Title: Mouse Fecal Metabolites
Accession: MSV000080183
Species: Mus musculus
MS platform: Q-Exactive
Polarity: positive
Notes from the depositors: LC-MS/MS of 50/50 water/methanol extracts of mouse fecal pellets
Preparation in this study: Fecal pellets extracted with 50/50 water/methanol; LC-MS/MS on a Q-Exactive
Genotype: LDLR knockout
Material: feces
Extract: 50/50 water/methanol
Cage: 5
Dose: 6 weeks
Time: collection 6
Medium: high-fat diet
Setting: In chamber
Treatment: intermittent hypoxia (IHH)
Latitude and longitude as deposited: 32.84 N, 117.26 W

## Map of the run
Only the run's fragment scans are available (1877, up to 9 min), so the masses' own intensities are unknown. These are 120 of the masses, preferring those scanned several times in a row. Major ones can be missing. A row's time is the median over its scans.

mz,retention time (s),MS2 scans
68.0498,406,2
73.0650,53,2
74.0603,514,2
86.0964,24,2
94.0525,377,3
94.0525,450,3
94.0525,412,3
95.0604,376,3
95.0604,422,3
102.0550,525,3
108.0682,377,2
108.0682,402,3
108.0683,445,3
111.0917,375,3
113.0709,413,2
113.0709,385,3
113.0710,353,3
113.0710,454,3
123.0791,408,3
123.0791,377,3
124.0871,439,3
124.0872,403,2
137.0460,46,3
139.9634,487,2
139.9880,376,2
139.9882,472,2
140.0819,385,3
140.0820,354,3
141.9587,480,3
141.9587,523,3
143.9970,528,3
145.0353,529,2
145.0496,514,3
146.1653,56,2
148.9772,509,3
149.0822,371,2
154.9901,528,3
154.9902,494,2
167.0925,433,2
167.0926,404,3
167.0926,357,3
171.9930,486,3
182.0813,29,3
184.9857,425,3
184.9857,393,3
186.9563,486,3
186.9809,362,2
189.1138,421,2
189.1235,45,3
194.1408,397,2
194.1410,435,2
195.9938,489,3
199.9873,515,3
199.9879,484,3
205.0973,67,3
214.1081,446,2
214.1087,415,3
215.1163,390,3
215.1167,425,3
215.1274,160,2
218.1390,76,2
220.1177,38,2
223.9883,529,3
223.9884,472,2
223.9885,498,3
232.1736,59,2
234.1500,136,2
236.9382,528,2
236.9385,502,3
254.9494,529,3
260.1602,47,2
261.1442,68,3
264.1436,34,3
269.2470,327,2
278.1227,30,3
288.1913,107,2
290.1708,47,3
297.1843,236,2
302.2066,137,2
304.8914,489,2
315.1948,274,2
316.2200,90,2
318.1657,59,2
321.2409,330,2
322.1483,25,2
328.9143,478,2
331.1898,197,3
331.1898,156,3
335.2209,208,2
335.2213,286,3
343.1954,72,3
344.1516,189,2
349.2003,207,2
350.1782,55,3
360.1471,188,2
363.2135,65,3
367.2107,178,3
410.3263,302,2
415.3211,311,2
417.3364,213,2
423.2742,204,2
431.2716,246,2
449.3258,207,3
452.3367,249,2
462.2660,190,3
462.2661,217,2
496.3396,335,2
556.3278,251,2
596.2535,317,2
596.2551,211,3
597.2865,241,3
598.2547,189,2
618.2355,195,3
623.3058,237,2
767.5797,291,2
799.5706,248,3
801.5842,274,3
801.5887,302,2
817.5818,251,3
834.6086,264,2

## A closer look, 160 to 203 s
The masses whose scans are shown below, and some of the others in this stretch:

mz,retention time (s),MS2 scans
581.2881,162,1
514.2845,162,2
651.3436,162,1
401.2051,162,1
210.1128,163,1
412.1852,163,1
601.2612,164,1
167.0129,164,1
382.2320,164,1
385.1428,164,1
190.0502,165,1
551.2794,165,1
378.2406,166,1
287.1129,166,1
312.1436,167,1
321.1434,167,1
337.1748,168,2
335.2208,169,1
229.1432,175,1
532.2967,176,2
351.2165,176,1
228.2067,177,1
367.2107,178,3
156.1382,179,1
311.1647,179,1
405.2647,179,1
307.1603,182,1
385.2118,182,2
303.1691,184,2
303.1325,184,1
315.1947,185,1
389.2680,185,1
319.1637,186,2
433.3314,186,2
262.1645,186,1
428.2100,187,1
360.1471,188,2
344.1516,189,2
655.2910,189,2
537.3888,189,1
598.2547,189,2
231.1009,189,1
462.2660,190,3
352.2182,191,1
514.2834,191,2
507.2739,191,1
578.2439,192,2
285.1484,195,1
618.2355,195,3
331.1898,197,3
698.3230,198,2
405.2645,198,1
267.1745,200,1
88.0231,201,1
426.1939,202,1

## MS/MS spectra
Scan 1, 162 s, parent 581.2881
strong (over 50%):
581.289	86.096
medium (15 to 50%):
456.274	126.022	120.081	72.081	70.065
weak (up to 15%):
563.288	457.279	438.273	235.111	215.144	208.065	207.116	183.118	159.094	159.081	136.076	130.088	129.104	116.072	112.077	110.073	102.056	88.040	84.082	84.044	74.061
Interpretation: Fragments with one fitting formula: 136.076 C8H10NO+, 120.081 C8H10N+, 112.077 C6H10NO+, 102.056 C4H8NO2+, 88.040 C3H6NO2+, 86.096 C5H12N+, 84.082 C5H10N+, 84.044 C4H6NO+, 74.061 C3H8NO+, 72.081 C4H10N+, 70.065 C4H8N+.

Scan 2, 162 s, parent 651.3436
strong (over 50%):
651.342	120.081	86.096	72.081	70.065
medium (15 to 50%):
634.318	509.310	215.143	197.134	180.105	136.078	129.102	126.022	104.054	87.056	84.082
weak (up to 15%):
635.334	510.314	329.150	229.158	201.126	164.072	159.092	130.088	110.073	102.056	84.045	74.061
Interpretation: Mass differences fit NH3 to 634.318. Fragments with one fitting formula: 120.081 C8H10N+, 102.056 C4H8NO2+, 87.056 C3H7N2O+, 86.096 C5H12N+, 84.082 C5H10N+, 84.045 C4H6NO+, 74.061 C3H8NO+, 72.081 C4H10N+, 70.065 C4H8N+.

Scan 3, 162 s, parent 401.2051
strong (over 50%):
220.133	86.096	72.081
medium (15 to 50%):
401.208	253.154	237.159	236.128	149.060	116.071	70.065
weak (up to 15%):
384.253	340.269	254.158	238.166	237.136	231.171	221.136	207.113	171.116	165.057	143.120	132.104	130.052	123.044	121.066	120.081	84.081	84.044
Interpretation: Likely formula C22H28N2O5 ([M+H]+, ion C22H29N2O5+).
Annotated peaks: 70.065 C4H8N+ | 72.081 C4H10N+ | 84.044 C4H6NO+ | 84.081 C5H10N+ | 86.096 C5H12N+ | 116.071 C5H10NO2+ | 120.081 C8H10N+ | 123.044 C7H7O2+ | 149.060 C9H9O2+ | 171.116 C13H15+ | 207.113 C11H15N2O2+ | 220.133 C13H18NO2+ | 231.171 C11H23N2O3+ | 236.128 C13H18NO3+ | 237.159 C13H21N2O2+ | 253.154 C13H21N2O3+ | 401.208 precursor
Candidates for C22H28N2O5 [M+H]+, with the chance of each: O=C(CCc1ccc(O)cc1)NCCCCNC(=O)CCc1ccc(O)c(O)c1 (in silico) (0.22) | none of these (0.78)

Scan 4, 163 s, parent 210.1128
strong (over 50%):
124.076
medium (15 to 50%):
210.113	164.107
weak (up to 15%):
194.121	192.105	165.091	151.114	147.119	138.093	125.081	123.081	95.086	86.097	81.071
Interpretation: Likely formula C11H15NO3 ([M+H]+, ion C11H16NO3+).
Annotated peaks: 81.071 C6H9+ | 86.097 C5H12N+ | 95.086 C7H11+ | 123.081 C8H11O+ | 124.076 C7H10NO+ | 164.107 C10H14NO+ | 165.091 C10H13O2+ | 210.113 precursor

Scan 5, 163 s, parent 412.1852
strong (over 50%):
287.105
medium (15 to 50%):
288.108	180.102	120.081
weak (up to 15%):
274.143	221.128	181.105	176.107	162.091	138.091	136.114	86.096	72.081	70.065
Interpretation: Fragments with one fitting formula: 120.081 C8H10N+, 86.096 C5H12N+, 70.065 C4H8N+.

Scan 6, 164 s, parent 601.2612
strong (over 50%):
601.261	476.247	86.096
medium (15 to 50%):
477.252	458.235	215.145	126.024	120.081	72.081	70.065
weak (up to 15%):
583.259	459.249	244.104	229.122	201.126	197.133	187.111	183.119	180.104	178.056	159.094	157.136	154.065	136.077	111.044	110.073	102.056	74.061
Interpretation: Fragments with one fitting formula: 120.081 C8H10N+, 86.096 C5H12N+, 74.061 C3H8NO+, 72.081 C4H10N+, 70.065 C4H8N+.

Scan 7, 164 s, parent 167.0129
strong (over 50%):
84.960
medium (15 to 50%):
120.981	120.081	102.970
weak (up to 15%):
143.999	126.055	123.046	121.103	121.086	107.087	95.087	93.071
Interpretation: Reads as calcium adduct ion (CaC5H7N2O2+). A better scan would help confirm this.

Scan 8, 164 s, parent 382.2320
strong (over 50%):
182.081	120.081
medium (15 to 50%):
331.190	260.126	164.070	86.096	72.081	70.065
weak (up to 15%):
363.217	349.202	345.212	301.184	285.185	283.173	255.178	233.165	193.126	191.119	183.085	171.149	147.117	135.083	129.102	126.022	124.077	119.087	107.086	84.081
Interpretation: Best ion formula, uncertain: C19H32N3O5+. Another ion of the same compound would help confirm this.
Annotated peaks: 70.065 C4H8N+ | 72.081 C4H10N+ | 84.081 C5H10N+ | 86.096 C5H12N+ | 107.086 C8H11+ | 120.081 C8H10N+ | 129.102 C6H13N2O+ | 147.117 C11H15+ | 164.070 C9H10NO2+ | 171.149 C9H19N2O+ | 182.081 C9H12NO3+ | 191.119 C11H15N2O+ | 233.165 C14H21N2O+ | 331.190 C18H25N3O3+•

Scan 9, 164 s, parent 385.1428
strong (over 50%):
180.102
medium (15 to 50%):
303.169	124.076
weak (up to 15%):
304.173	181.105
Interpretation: Ranked ion formulas (unconfirmed): C17H25N2O6S+ 0.23.

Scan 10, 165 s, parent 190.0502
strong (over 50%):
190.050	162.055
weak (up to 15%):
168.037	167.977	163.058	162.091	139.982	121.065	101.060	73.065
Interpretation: Likely formula C10H7NO3 ([M+H]+, ion C10H8NO3+). A better scan would help confirm this.
Annotated peaks: 162.055 C9H8NO2+ | 190.050 precursor
Candidates for C10H7NO3 [M+H]+, with the chance of each: Kynurenic acid, O=C(O)c1cc(=O)c2ccccc2[nH]1 (0.44) | 8-hydroxy-2-quinolinecarboxylic acid, O=C(O)c1ccc2cccc(O)c2n1 (0.10) | 7-hydroxyquinoline-2-carboxylic acid, O=C(O)c1ccc2ccc(O)cc2n1 (0.03) | none of these (0.43)

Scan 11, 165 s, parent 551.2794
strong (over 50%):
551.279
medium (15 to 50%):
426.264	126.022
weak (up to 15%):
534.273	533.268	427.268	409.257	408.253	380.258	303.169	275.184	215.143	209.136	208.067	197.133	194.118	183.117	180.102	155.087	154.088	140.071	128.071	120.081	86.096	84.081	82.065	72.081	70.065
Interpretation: Mass differences fit H2O to 533.268. Fragments with one fitting formula: 120.081 C8H10N+, 86.096 C5H12N+, 84.081 C5H10N+, 82.065 C5H8N+, 72.081 C4H10N+, 70.065 C4H8N+.

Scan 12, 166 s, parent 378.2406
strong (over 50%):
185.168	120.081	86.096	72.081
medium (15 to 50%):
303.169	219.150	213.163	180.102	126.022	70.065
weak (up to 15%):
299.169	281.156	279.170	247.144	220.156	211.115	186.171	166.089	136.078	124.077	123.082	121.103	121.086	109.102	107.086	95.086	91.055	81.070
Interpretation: Likely formula C20H31N3O4 ([M+H]+, ion C20H32N3O4+).
Annotated peaks: 70.065 C4H8N+ | 72.081 C4H10N+ | 81.070 C6H9+ | 86.096 C5H12N+ | 91.055 C7H7+ | 95.086 C7H11+ | 107.086 C8H11+ | 109.102 C8H13+ | 120.081 C8H10N+ | 180.102 C10H14NO2+ | 213.163 C16H21+ | 219.150 C13H19N2O+ | 247.144 C14H19N2O2+ | 279.170 C15H23N2O3+ | 303.169 C17H23N2O3+
Candidates for C20H31N3O4 [M+H]+, with the chance of each: Val-Leu-Phe, CC(C)CC(NC(=O)C(N)C(C)C)C(=O)NC(Cc1ccccc1)C(=O)O (0.19) | Val-Ile-Phe, CCC(C)C(NC(=O)C(N)C(C)C)C(=O)NC(Cc1ccccc1)C(=O)O (0.08) | none of these (0.73)

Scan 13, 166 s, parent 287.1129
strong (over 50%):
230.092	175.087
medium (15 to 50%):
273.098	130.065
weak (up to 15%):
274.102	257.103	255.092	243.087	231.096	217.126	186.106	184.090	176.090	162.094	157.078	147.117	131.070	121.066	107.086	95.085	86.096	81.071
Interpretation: Best ion formula, uncertain: C14H15N4O3+.
Annotated peaks: 81.071 C6H9+ | 95.085 C7H11+ | 107.086 C8H11+ | 130.065 C9H8N+ | 147.117 C11H15+ | 175.087 C10H11N2O+ | 230.092 C12H12N3O2+ | 243.087 C12H11N4O2+ | 257.103 C13H13N4O2+ | 273.098 C13H13N4O3+

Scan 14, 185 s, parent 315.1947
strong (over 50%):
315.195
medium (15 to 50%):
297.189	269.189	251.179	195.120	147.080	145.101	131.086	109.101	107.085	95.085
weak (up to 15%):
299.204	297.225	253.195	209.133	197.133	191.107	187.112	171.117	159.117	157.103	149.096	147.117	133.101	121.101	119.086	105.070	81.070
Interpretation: Composition C20H27O3+; not identified further.
Annotated peaks: 81.070 C6H9+ | 95.085 C7H11+ | 105.070 C8H9+ | 107.085 C8H11+ | 109.101 C8H13+ | 119.086 C9H11+ | 121.101 C9H13+ | 131.086 C10H11+ | 133.101 C10H13+ | 145.101 C11H13+ | 147.080 C10H11O+ | 147.117 C11H15+ | 149.096 C10H13O+ | 159.117 C12H15+ | 171.117 C13H15+ | 187.112 C13H15O+ | 191.107 C12H15O2+ | 197.133 C15H17+ | 209.133 C16H17+ | 251.179 C19H23+ | 253.195 C19H25+ | 269.189 C19H25O+ | 315.195 precursor

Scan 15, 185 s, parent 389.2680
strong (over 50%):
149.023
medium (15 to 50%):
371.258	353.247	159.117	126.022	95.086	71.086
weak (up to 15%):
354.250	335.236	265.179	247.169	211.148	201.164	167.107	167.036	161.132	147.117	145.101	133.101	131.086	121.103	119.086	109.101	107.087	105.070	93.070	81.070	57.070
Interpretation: Composition C24H37O4+; not identified further.
Annotated peaks: 57.070 C4H9+ | 71.086 C5H11+ | 81.070 C6H9+ | 93.070 C7H9+ | 95.086 C7H11+ | 105.070 C8H9+ | 109.101 C8H13+ | 119.086 C9H11+ | 131.086 C10H11+ | 133.101 C10H13+ | 145.101 C11H13+ | 147.117 C11H15+ | 149.023 C8H5O3+ | 159.117 C12H15+ | 161.132 C12H17+ | 167.107 C10H15O2+ | 201.164 C15H21+ | 211.148 C16H19+ | 247.169 C16H23O2+ | 265.179 C16H25O3+ | 335.236 C24H31O+ | 353.247 C24H33O2+ | 371.258 C24H35O3+

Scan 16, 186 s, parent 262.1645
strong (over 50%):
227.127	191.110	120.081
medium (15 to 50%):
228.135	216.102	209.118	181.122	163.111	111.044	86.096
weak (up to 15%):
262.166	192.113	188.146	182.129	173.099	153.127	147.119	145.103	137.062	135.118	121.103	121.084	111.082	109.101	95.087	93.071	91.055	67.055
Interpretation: Composition C12H24NO5+; not identified further.
Annotated peaks: 67.055 C5H7+ | 91.055 C7H7+ | 93.071 C7H9+ | 95.087 C7H11+ | 109.101 C8H13+ | 111.044 C6H7O2+ | 111.082 C7H11O+ | 153.127 C10H17O+ | 163.111 C11H15O+ | 181.122 C11H17O2+ | 209.118 C12H17O3+ | 227.127 C12H19O4+ | 262.166 precursor

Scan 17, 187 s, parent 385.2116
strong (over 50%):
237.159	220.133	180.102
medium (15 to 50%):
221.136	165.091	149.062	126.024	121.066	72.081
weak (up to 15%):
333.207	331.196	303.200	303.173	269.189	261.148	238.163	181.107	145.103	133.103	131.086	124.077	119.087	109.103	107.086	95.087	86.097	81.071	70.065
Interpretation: Composition C22H29N2O4+; not identified further.
Annotated peaks: 70.065 C4H8N+ | 72.081 C4H10N+ | 81.071 C6H9+ | 86.097 C5H12N+ | 95.087 C7H11+ | 107.086 C8H11+ | 131.086 C10H11+ | 165.091 C10H13O2+ | 180.102 C10H14NO2+ | 220.133 C13H18NO2+ | 237.159 C13H21N2O2+ | 261.148 C16H21O3+ | 269.189 C19H25O+

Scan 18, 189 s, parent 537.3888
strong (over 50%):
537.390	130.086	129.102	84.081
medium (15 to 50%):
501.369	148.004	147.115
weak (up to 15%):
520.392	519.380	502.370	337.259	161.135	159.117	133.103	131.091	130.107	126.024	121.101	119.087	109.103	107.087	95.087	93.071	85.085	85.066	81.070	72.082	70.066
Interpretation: Likely formula C30H52N2O6 ([M+H]+, ion C30H53N2O6+).
Annotated peaks: 70.066 C4H8N+ | 72.082 C4H10N+ | 81.070 C6H9+ | 84.081 C5H10N+ | 85.066 C5H9O+ | 93.071 C7H9+ | 95.087 C7H11+ | 121.101 C9H13+ | 129.102 C6H13N2O+ | 130.086 C6H12NO2+ | 159.117 C12H15+ | 337.259 C17H37O6+ | 501.369 C30H49N2O4+ | 519.380 C30H51N2O5+ | 537.390 precursor
Candidates for C30H52N2O6 [M+H]+, with the chance of each: Lys-bMCA, CC(CCC(=O)NC(CCCCN)C(=O)O)C1CCC2C3C(O)C(O)C4CC(O)CCC4(C)C3CCC12C (in silico) (0.07) | Lys-CA, CC(CCC(=O)NC(CCCCN)C(=O)O)C1CCC2C3C(O)CC4CC(O)CCC4(C)C3CC(O)C12C (0.05) | none of these (0.88)

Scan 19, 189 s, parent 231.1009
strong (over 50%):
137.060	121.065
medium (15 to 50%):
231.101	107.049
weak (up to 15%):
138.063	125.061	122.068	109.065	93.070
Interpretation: [M+H]+ of Dihydroresveratrol (C14H14O3); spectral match. Oc1ccc(CCc2cc(O)cc(O)c2)cc1.
Annotated peaks: 93.070 C7H9+ | 107.049 C7H7O+ hydroxybenzyl | 109.065 C7H9O+ (piece *Cc1ccc(O)cc1) | 121.065 C8H9O+ (piece *CCc1ccc(O)cc1) | 137.060 C8H9O2+ (piece *CCc1cc(O)cc(O)c1) | 231.101 precursor

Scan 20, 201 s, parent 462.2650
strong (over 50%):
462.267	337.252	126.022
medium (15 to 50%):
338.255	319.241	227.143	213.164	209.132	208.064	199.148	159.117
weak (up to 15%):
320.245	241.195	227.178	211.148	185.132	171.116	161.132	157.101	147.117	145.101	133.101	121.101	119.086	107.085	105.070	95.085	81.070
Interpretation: Best ion formula, uncertain: C26H40NO4S+. Possibly formed in the source.
Annotated peaks: 81.070 C6H9+ | 95.085 C7H11+ | 105.070 C8H9+ | 107.085 C8H11+ | 119.086 C9H11+ | 121.101 C9H13+ | 126.022 C2H8NO3S+ | 133.101 C10H13+ | 145.101 C11H13+ | 147.117 C11H15+ | 157.101 C12H13+ | 159.117 C12H15+ | 161.132 C12H17+ | 171.116 C13H15+ | 185.132 C14H17+ | 199.148 C15H19+ | 208.064 C7H14NO4S+ | 209.132 C16H17+ | 211.148 C16H19+ | 213.164 C16H21+ | 227.143 C16H19O+ | 227.178 C17H23+ | 241.195 C18H25+ | 319.241 C24H31+ | 337.252 C24H33O+ | 462.267 precursor

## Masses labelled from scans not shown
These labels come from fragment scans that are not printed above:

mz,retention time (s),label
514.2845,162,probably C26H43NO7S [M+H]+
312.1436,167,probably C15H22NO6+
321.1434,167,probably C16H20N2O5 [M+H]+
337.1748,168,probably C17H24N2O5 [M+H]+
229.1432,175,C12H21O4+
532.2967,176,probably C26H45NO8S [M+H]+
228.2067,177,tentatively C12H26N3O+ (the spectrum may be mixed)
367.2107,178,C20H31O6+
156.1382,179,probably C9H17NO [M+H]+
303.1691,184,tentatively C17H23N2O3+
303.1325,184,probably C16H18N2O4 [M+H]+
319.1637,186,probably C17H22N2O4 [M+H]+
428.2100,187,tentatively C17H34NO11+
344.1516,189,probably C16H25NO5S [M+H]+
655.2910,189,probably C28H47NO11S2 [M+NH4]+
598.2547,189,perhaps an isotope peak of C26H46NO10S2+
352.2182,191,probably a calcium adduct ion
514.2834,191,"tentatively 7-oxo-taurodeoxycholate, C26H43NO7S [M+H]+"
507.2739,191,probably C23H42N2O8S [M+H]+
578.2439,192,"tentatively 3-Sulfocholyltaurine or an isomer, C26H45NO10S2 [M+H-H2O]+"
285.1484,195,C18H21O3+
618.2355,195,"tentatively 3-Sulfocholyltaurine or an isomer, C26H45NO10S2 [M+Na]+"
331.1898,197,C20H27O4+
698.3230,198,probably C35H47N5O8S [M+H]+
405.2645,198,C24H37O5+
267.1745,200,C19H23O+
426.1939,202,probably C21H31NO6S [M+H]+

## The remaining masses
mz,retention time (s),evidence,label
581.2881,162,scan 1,no label
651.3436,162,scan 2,no label
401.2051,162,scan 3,probably C22H28N2O5 [M+H]+
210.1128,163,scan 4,probably C11H15NO3 [M+H]+
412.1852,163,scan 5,no label
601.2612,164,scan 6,no label
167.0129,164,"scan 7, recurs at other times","probably a calcium adduct ion (perhaps background, or a peak's tail)"
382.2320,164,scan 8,tentatively C19H32N3O5+
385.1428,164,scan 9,no label
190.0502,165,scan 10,probably C10H7NO3 [M+H]+
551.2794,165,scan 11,no label
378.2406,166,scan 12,probably C20H31N3O4 [M+H]+
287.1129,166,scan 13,tentatively C14H15N4O3+
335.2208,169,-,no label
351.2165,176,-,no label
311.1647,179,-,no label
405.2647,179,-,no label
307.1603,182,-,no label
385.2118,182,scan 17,C22H29N2O4+
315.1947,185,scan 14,C20H27O3+
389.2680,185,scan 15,C24H37O4+
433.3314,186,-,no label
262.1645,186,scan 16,C12H24NO5+
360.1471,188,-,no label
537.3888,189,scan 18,probably C30H52N2O6 [M+H]+
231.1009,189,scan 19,"putatively Dihydroresveratrol, C14H14O3 [M+H]+"
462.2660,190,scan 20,tentatively C26H40NO4S+
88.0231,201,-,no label